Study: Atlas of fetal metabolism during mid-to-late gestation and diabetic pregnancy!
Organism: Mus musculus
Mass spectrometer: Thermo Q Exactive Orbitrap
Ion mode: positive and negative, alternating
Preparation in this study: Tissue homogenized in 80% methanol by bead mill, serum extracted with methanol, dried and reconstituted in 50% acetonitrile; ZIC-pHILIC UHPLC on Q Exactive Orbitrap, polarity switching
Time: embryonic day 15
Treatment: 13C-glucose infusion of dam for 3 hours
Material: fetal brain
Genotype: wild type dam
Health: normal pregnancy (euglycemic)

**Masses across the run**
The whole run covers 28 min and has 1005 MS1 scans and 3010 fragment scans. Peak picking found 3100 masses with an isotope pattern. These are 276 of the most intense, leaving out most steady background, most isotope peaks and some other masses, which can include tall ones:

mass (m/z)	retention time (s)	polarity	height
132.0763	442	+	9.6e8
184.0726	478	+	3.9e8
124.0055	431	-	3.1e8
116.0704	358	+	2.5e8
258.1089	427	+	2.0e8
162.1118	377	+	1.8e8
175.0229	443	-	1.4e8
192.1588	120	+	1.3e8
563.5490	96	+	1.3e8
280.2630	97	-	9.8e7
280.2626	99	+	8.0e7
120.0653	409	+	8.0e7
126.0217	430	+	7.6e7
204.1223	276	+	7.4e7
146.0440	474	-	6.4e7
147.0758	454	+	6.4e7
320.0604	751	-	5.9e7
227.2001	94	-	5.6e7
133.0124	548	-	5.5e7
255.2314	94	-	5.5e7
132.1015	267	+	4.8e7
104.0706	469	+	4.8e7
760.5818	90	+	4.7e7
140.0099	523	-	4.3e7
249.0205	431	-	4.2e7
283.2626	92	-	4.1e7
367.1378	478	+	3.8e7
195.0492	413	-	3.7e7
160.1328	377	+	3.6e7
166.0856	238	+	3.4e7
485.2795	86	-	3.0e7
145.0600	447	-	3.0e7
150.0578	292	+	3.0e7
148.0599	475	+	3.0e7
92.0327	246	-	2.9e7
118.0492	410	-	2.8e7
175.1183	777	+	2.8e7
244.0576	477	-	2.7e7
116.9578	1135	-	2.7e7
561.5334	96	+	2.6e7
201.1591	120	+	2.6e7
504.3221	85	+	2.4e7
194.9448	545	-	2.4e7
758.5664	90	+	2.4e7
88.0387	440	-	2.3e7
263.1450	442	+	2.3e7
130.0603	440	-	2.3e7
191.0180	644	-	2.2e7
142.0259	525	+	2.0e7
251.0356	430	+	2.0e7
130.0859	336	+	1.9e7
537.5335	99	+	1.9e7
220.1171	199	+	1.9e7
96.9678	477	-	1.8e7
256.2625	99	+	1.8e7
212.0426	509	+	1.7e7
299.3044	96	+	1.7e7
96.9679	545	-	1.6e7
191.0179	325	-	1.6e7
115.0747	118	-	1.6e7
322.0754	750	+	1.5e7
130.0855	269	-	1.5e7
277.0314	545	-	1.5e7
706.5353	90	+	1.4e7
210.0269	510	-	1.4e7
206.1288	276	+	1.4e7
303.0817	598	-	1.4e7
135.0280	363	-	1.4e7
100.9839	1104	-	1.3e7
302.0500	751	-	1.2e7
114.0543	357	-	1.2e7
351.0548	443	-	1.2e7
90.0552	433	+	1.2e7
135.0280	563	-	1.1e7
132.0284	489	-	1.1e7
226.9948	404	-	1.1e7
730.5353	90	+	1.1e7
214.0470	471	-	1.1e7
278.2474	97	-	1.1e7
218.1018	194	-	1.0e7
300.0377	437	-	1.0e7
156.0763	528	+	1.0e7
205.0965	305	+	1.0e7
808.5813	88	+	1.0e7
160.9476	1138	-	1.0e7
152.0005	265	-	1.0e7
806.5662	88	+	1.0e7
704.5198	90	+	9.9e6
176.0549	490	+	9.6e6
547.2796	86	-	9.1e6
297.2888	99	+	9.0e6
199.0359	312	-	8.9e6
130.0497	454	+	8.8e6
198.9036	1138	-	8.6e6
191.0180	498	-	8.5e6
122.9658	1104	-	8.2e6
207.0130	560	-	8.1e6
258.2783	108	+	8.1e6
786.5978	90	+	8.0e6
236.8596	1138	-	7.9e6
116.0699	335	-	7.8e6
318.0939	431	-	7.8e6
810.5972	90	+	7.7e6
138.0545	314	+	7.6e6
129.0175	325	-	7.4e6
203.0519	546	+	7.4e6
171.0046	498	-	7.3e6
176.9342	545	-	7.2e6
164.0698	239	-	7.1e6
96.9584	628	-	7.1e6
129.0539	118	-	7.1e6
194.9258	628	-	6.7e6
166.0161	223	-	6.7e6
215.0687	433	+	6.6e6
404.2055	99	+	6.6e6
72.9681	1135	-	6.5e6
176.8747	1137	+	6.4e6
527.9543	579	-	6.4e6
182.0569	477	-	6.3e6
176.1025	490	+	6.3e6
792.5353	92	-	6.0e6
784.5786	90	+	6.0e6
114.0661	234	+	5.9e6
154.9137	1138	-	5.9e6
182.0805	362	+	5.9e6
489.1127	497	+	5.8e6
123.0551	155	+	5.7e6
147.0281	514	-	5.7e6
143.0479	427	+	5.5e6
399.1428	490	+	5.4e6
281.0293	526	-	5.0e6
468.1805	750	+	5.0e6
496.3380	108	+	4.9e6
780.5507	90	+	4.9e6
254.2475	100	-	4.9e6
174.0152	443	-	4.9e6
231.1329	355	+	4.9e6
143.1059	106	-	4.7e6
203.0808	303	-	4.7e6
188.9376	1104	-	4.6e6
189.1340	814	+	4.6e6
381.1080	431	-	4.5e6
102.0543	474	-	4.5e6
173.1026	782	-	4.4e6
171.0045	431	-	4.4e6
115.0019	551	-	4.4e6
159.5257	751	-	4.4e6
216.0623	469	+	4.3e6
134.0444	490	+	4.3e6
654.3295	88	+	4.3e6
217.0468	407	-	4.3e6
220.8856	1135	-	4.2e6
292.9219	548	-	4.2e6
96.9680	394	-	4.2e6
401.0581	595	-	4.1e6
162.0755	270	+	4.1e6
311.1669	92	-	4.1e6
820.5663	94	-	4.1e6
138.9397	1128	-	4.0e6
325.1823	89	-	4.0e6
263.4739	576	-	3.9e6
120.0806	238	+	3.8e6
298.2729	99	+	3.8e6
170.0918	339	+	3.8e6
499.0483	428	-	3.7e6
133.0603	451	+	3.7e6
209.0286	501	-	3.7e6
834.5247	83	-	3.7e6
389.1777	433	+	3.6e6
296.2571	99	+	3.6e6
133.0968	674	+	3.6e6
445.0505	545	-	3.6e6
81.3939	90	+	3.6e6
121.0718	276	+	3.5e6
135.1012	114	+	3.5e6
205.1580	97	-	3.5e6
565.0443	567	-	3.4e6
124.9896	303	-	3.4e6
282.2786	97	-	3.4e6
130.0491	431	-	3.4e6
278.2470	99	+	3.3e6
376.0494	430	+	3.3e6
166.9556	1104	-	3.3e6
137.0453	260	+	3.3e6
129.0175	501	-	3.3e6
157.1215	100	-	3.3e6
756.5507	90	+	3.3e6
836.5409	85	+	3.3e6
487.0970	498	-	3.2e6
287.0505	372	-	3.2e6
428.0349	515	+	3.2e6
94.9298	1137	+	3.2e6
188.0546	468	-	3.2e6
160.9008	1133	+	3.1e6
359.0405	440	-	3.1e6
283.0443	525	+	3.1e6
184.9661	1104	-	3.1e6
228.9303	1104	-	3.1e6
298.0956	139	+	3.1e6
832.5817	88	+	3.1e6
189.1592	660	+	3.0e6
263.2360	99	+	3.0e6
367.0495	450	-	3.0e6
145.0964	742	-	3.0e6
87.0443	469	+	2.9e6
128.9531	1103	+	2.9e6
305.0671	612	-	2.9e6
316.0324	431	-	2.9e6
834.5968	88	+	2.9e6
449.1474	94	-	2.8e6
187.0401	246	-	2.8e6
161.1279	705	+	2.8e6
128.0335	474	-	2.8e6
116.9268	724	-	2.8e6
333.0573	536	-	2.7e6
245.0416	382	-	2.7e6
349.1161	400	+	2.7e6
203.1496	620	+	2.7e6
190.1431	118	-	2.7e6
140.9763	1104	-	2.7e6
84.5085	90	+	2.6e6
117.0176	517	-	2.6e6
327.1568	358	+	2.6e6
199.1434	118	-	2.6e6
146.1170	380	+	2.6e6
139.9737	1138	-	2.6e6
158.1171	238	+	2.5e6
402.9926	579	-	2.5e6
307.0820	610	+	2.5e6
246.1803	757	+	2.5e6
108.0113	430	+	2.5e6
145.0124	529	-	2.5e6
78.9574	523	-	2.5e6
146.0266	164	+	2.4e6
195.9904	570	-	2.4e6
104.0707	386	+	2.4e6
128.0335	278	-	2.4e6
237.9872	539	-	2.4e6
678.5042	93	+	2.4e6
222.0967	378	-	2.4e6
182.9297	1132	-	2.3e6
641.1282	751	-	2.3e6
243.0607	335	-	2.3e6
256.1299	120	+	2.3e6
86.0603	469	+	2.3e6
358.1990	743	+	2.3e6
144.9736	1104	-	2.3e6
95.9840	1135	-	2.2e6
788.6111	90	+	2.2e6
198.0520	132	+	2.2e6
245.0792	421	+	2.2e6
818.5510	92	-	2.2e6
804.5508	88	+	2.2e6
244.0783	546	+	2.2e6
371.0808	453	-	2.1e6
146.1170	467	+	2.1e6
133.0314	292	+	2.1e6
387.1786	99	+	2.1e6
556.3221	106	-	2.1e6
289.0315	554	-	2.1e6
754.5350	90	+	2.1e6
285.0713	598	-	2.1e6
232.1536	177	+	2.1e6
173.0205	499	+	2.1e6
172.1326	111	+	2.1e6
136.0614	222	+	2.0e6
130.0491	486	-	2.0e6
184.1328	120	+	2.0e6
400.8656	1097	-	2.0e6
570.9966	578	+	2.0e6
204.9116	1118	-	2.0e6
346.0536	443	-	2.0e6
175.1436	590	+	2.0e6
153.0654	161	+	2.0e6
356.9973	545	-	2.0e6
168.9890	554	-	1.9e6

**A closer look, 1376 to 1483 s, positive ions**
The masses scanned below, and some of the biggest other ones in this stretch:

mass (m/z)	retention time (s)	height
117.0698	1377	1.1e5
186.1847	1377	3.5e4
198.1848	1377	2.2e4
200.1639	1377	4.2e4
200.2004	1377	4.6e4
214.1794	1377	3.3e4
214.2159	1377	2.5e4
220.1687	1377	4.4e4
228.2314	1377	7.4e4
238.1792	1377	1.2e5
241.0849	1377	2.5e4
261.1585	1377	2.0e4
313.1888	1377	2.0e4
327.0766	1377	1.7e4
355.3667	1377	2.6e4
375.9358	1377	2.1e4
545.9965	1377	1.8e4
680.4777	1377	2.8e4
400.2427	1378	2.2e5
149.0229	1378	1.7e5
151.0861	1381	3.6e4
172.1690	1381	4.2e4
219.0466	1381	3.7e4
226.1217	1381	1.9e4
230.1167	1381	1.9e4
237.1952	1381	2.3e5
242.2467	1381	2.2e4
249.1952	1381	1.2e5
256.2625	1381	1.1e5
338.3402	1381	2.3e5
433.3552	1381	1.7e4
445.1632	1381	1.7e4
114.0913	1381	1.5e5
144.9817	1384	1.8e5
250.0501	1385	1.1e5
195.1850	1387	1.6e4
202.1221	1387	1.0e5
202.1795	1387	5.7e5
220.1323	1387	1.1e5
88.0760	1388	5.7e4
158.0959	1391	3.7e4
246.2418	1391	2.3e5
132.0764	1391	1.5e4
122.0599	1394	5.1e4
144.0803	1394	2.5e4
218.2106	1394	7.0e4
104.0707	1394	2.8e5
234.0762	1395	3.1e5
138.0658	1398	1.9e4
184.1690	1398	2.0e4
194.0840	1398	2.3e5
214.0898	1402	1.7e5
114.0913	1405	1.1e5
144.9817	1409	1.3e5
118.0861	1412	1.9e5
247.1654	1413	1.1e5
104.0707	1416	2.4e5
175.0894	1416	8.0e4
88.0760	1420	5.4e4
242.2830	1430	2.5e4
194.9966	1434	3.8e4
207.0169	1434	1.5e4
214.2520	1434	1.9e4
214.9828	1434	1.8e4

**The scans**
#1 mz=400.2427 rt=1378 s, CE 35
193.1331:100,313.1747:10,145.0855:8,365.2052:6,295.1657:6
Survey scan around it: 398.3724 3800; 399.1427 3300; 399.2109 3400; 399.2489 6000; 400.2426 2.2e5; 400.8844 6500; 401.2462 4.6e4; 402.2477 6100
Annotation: Tentative formulas, best first: C19H34N3O6+, score 0.65. If right, neutral C19H33N3O6, [M+H]+. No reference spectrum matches.

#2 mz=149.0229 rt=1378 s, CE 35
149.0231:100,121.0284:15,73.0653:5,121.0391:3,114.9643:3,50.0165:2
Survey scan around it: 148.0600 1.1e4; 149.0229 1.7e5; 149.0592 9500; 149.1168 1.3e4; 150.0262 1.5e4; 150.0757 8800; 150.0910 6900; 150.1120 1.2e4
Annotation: Ion formula C8H5O3+; adduct and structure open. Possibly formed in the source. Confidence 0.92.

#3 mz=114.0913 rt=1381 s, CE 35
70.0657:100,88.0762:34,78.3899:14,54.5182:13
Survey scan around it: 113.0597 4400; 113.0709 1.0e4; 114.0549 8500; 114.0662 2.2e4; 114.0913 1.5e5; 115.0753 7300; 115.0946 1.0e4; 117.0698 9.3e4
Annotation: Peaks explained: 88.0762 C4H10NO+, 70.0657 C4H8N+. Ion C6H12NO+, likely [M+H]+ of C6H11NO; structure open. Confidence 0.86.
Structure candidates for C6H13NO2 [M+H-H2O]+, most likely first: 4-(2-Hydroxyethyl)morpholine, OCCN1CCOCC1, p=16% | something else, p=84%

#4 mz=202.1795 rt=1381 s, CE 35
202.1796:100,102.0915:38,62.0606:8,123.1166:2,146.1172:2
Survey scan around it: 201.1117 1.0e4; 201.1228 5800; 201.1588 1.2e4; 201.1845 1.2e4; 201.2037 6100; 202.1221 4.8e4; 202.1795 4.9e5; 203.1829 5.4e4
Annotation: Peaks explained: 123.1166 C9H15+, 102.0915 C5H12NO+, 62.0606 C2H8NO+. [M+H]+ of C11H23NO2, probably 4-Hydroxy-1-(2-hydroxyethyl)-2,2,6,6-tetramethylpiperidine, CC1(C)CC(O)CC(C)(C)N1CCO. Confidence 0.78. Likely class: Piperidines.
Structure candidates for C11H23NO2 [M+H]+, most likely first: 4-Hydroxy-1-(2-hydroxyethyl)-2,2,6,6-tetramethylpiperidine, CC1(C)CC(O)CC(C)(C)N1CCO, p=78% | 1-(2-hydroxyethyl)-2,2,5,6-tetramethylpiperidin-4-ol, CC1C(O)CC(C)(C)N(CCO)C1C, p=4% | 1-(2-hydroxyethyl)-2,2,5,5-tetramethylpiperidin-4-ol, CC1(C)CN(CCO)C(C)(C)CC1O, p=4% | something else, p=14%

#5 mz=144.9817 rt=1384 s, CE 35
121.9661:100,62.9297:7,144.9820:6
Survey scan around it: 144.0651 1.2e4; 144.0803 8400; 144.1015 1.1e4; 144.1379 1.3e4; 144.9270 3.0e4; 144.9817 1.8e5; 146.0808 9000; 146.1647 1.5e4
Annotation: Likely inorganic or metal-containing ion. Confidence 0.80.

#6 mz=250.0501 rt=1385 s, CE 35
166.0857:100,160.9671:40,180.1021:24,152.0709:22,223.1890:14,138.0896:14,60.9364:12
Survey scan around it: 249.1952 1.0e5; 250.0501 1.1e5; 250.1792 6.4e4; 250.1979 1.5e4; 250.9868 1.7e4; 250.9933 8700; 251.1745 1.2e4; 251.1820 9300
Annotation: Ion formula C7H17KNO4S+; adduct and structure open. This ion alone may not settle the call. Some main peaks are unassigned, so the spectrum may be mixed.

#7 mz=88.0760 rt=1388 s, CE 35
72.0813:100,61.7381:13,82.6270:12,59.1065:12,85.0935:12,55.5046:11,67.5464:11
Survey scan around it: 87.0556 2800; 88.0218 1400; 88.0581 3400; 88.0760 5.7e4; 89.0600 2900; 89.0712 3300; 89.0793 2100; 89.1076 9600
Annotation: Ion formula C4H10NO+; adduct and structure open. This scan alone may not settle the call.

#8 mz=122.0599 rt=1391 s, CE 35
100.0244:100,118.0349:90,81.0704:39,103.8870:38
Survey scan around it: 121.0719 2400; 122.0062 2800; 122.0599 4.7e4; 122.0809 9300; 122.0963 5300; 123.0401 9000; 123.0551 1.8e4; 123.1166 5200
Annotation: Best ion formula, uncertain: C7H8NO+. This scan alone may not settle the call. Some main peaks are unassigned, so the spectrum may be mixed.

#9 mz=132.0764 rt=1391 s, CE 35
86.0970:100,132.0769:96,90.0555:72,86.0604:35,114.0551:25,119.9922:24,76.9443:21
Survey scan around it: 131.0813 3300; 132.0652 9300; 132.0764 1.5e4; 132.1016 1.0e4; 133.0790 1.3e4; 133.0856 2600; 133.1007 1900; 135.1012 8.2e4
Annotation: Fragments with one fitting formula: 90.0555 C3H8NO2+, 86.0604 C4H8NO+. Formula: undetermined. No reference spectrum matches. The spectrum may be mixed.

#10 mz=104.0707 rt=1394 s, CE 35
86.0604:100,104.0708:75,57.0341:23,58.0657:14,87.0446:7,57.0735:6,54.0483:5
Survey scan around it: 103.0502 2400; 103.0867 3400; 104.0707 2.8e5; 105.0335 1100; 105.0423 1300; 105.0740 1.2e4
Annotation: Mass differences fit H2O to 86.0604, CH2O2 to 58.0657. Assigned ions: 86.0604 C4H8NO+, 58.0657 C3H8N+, 57.0341 C3H5O+. Tentatively 3-aminoisobutanoic acid, CC(CN)C(=O)O (C4H9NO2, [M+H]+). Confidence 0.62.
Structure candidates for C4H9NO2 [M+H]+, most likely first: 3-aminoisobutanoic acid, CC(CN)C(=O)O, p=62% | something else, p=38%

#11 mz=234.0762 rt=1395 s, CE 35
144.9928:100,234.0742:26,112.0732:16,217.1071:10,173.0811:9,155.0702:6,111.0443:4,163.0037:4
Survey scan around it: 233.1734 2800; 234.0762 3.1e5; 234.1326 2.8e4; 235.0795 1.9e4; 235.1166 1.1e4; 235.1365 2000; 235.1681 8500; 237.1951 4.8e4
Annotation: Fragments: 163.0037 C3H8NaO4S+, 144.9928 C3H6NaO3S+, 112.0732 C4H11NNaO+, 111.0443 C6H7O2+. Tentatively C[N+](C)(CCO)CCCS(=O)(=O)[O-] (C7H17NO4S, [M+Na]+). Confidence 0.59. Likely class: Organic sulfonic acids and derivatives.
Structure candidates for C7H17NO4S [M+Na]+, most likely first: C[N+](C)(CCO)CCCS(=O)(=O)[O-], p=59% | something else, p=41%

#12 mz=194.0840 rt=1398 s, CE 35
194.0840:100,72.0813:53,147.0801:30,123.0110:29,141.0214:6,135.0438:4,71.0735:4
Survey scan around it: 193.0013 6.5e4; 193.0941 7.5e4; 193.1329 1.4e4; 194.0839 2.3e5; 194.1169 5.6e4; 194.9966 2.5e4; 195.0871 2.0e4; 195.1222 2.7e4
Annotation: Peaks explained: 123.0110 C3H7O3S+, 72.0813 C4H10N+. Best ion formula, uncertain: C7H16NO3S+. Confidence 0.77.

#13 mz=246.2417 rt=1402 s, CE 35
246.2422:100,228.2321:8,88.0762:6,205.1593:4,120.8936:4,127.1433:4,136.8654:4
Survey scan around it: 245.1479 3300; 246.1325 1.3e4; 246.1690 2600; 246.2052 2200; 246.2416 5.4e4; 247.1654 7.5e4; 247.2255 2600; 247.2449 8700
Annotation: Mass differences fit H2O to 228.2321. Assigned product ions: 228.2321 C14H30NO+, 88.0762 C4H10NO+. Ion formula C14H32NO2+; adduct and structure open.

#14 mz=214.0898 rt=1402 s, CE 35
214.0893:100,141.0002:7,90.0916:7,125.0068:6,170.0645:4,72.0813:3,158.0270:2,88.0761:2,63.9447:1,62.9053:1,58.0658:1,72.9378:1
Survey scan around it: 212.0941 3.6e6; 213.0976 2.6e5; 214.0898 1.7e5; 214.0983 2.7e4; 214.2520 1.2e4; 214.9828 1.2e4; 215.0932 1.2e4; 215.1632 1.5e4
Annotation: Mass differences fit C4H8 to 158.0270. Best ion formula, uncertain: C7H18NO4S+. What was isolated is the M+2 isotope of that ion.

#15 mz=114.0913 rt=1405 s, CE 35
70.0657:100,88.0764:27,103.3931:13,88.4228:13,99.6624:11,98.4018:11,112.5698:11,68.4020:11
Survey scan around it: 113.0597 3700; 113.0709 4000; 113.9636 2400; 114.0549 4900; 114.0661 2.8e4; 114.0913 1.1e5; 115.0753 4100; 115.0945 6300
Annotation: Assigned product ions: 88.0764 C4H10NO+, 70.0657 C4H8N+. Ion C6H12NO+, likely [M+H]+ of C6H11NO; structure open. Confidence 0.86.
Structure candidates for C6H13NO2 [M+H-H2O]+, most likely first: 4-(2-Hydroxyethyl)morpholine, OCCN1CCOCC1, p=16% | something else, p=84%

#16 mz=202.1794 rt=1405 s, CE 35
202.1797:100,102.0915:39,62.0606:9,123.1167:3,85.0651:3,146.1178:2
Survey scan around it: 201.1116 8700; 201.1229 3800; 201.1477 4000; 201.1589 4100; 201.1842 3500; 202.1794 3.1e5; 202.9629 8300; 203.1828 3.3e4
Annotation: Peaks explained: 102.0915 C5H12NO+, 62.0606 C2H8NO+. [M+H]+ of C11H23NO2, probably 4-Hydroxy-1-(2-hydroxyethyl)-2,2,6,6-tetramethylpiperidine, CC1(C)CC(O)CC(C)(C)N1CCO. Confidence 0.78. Likely class: Piperidines.
Structure candidates for C11H23NO2 [M+H]+, most likely first: 4-Hydroxy-1-(2-hydroxyethyl)-2,2,6,6-tetramethylpiperidine, CC1(C)CC(O)CC(C)(C)N1CCO, p=78% | 1-(2-hydroxyethyl)-2,2,5,6-tetramethylpiperidin-4-ol, CC1C(O)CC(C)(C)N(CCO)C1C, p=4% | 1-(2-hydroxyethyl)-2,2,5,5-tetramethylpiperidin-4-ol, CC1(C)CN(CCO)C(C)(C)CC1O, p=4% | something else, p=14%

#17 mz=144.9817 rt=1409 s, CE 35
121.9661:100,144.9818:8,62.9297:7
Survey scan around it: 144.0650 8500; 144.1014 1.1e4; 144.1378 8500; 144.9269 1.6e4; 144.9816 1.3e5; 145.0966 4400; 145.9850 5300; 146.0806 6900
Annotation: Likely inorganic or metal-containing ion. This scan alone may not settle the call. Confidence 0.78.

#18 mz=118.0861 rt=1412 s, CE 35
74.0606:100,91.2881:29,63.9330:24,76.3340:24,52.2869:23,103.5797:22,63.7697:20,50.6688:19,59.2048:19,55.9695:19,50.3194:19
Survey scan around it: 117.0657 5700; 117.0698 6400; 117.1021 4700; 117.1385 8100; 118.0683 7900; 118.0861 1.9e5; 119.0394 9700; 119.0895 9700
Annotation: Ion formula C5H12NO2+; adduct and structure open. Some main peaks are unassigned, so the spectrum may be mixed.

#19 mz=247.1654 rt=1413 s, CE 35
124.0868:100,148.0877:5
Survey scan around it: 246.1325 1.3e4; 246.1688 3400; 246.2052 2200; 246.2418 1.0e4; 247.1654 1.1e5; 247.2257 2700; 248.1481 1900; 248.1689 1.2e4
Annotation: Best ion formula, uncertain: C12H19N6+. Confidence 0.74.

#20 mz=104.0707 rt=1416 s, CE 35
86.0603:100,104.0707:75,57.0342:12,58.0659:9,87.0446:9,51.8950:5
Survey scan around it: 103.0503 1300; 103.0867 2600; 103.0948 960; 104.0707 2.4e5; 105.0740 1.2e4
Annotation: Mass differences fit H2O to 86.0603. Assigned ions: 86.0603 C4H8NO+, 58.0659 C3H8N+, 57.0342 C3H5O+. Tentatively 3-aminoisobutanoic acid, CC(CN)C(=O)O (C4H9NO2, [M+H]+). Confidence 0.62.
Structure candidates for C4H9NO2 [M+H]+, most likely first: 3-aminoisobutanoic acid, CC(CN)C(=O)O, p=62% | something else, p=38%

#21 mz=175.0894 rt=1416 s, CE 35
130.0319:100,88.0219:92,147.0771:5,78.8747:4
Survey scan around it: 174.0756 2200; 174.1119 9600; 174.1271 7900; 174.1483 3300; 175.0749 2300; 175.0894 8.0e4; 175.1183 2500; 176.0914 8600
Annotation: Mass differences fit C2H7N to 130.0319. Tentatively N,N-dimethylmorpholine-4-carbothioamide, CN(C)C(=S)N1CCOCC1 (C7H14N2OS, [M+H]+). This scan alone may not settle the call. Confidence 0.55.
Structure candidates for C7H14N2OS [M+H]+, most likely first: N,N-dimethylmorpholine-4-carbothioamide, CN(C)C(=S)N1CCOCC1, p=55% | something else, p=45%

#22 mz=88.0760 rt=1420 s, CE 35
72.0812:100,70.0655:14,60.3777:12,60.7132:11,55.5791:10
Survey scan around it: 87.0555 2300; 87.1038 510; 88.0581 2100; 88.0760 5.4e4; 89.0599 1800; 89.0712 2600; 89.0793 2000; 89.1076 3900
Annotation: Mass differences fit H2O to 70.0655. Ion C4H10NO+, likely [M+H]+ of C4H9NO; structure open.

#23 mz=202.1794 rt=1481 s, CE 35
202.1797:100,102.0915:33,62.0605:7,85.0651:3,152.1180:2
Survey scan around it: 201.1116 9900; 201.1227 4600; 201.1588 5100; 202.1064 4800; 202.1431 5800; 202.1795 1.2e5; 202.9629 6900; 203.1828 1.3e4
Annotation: Peaks explained: 102.0915 C5H12NO+, 85.0651 C5H9O+, 62.0605 C2H8NO+. [M+H]+ of C11H23NO2, probably 4-Hydroxy-1-(2-hydroxyethyl)-2,2,6,6-tetramethylpiperidine, CC1(C)CC(O)CC(C)(C)N1CCO. Confidence 0.78. Likely class: Piperidines.
Structure candidates for C11H23NO2 [M+H]+, most likely first: 4-Hydroxy-1-(2-hydroxyethyl)-2,2,6,6-tetramethylpiperidine, CC1(C)CC(O)CC(C)(C)N1CCO, p=78% | 1-(2-hydroxyethyl)-2,2,5,6-tetramethylpiperidin-4-ol, CC1C(O)CC(C)(C)N(CCO)C1C, p=4% | 1-(2-hydroxyethyl)-2,2,5,5-tetramethylpiperidin-4-ol, CC1(C)CN(CCO)C(C)(C)CC1O, p=4% | something else, p=14%

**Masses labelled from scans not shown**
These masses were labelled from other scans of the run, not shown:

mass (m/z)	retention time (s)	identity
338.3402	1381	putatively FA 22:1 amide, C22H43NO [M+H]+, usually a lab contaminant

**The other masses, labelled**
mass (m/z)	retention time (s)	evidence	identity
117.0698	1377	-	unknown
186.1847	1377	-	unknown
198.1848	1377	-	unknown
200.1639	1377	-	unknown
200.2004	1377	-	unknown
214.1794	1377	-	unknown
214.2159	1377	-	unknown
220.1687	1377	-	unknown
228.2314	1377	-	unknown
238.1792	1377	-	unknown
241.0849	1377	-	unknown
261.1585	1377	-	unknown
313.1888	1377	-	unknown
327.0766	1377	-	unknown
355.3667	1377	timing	probably [M+NH4]+ of the molecule that gives 338.3402 (putatively FA 22:1 amide), usually a lab contaminant
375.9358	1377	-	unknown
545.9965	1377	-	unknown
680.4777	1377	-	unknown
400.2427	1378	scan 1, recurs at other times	unknown (perhaps background, or a peak's tail)
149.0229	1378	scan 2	C8H5O3+
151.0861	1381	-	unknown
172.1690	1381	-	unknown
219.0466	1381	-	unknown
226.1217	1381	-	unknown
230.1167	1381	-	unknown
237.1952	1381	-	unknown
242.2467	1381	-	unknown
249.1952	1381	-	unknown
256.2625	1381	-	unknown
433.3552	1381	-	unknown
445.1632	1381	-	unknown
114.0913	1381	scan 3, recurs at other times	probably C6H11NO [M+H]+ (perhaps background, or a peak's tail)
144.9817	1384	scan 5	probably an inorganic or metal-containing ion
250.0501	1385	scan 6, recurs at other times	probably C7H17KNO4S+ (the spectrum may be mixed) (perhaps background, or a peak's tail)
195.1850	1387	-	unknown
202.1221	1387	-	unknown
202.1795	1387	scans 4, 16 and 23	likely 4-Hydroxy-1-(2-hydroxyethyl)-2,2,6,6-tetramethylpiperidine, C11H23NO2 [M+H]+, usually a lab contaminant
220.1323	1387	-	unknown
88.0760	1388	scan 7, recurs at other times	probably C4H10NO+ (perhaps background, or a peak's tail)
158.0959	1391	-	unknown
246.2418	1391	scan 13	probably C14H32NO2+
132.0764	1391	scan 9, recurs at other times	unknown (perhaps background, or a peak's tail)
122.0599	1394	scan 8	tentatively C7H8NO+ (the spectrum may be mixed)
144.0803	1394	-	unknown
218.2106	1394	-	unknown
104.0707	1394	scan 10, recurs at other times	tentatively 3-aminoisobutanoic acid, C4H9NO2 [M+H]+ (perhaps background, or a peak's tail)
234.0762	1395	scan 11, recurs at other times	tentatively C[N+](C)(CCO)CCCS(=O)(=O)[O-], C7H17NO4S [M+Na]+, usually a lab contaminant (perhaps background, or a peak's tail)
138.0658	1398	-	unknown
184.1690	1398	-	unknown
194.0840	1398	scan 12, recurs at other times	tentatively C7H16NO3S+ (perhaps background, or a peak's tail)
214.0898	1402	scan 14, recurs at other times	perhaps an isotope peak of C7H18NO4S+ (perhaps background, or a peak's tail)
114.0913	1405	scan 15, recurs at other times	probably C6H11NO [M+H]+ (perhaps background, or a peak's tail)
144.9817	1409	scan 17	probably an inorganic or metal-containing ion
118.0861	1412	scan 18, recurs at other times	probably C5H12NO2+ (the spectrum may be mixed) (perhaps background, or a peak's tail)
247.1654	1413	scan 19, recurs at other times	tentatively C12H19N6+ (perhaps background, or a peak's tail)
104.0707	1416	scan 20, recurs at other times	tentatively 3-aminoisobutanoic acid, C4H9NO2 [M+H]+ (perhaps background, or a peak's tail)
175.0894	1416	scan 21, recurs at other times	tentatively N,N-dimethylmorpholine-4-carbothioamide, C7H14N2OS [M+H]+ (perhaps background, or a peak's tail)
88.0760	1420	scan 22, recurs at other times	probably C4H9NO [M+H]+ (perhaps background, or a peak's tail)
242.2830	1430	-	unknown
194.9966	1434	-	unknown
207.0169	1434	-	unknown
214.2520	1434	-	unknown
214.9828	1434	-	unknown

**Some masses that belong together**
- At 1381 s, 2 masses probably come from one molecule, putatively FA 22:1 amide (C22H43NO), usually a lab contaminant: 338.3402 [M+H]+ and 355.3667 [M+NH4]+.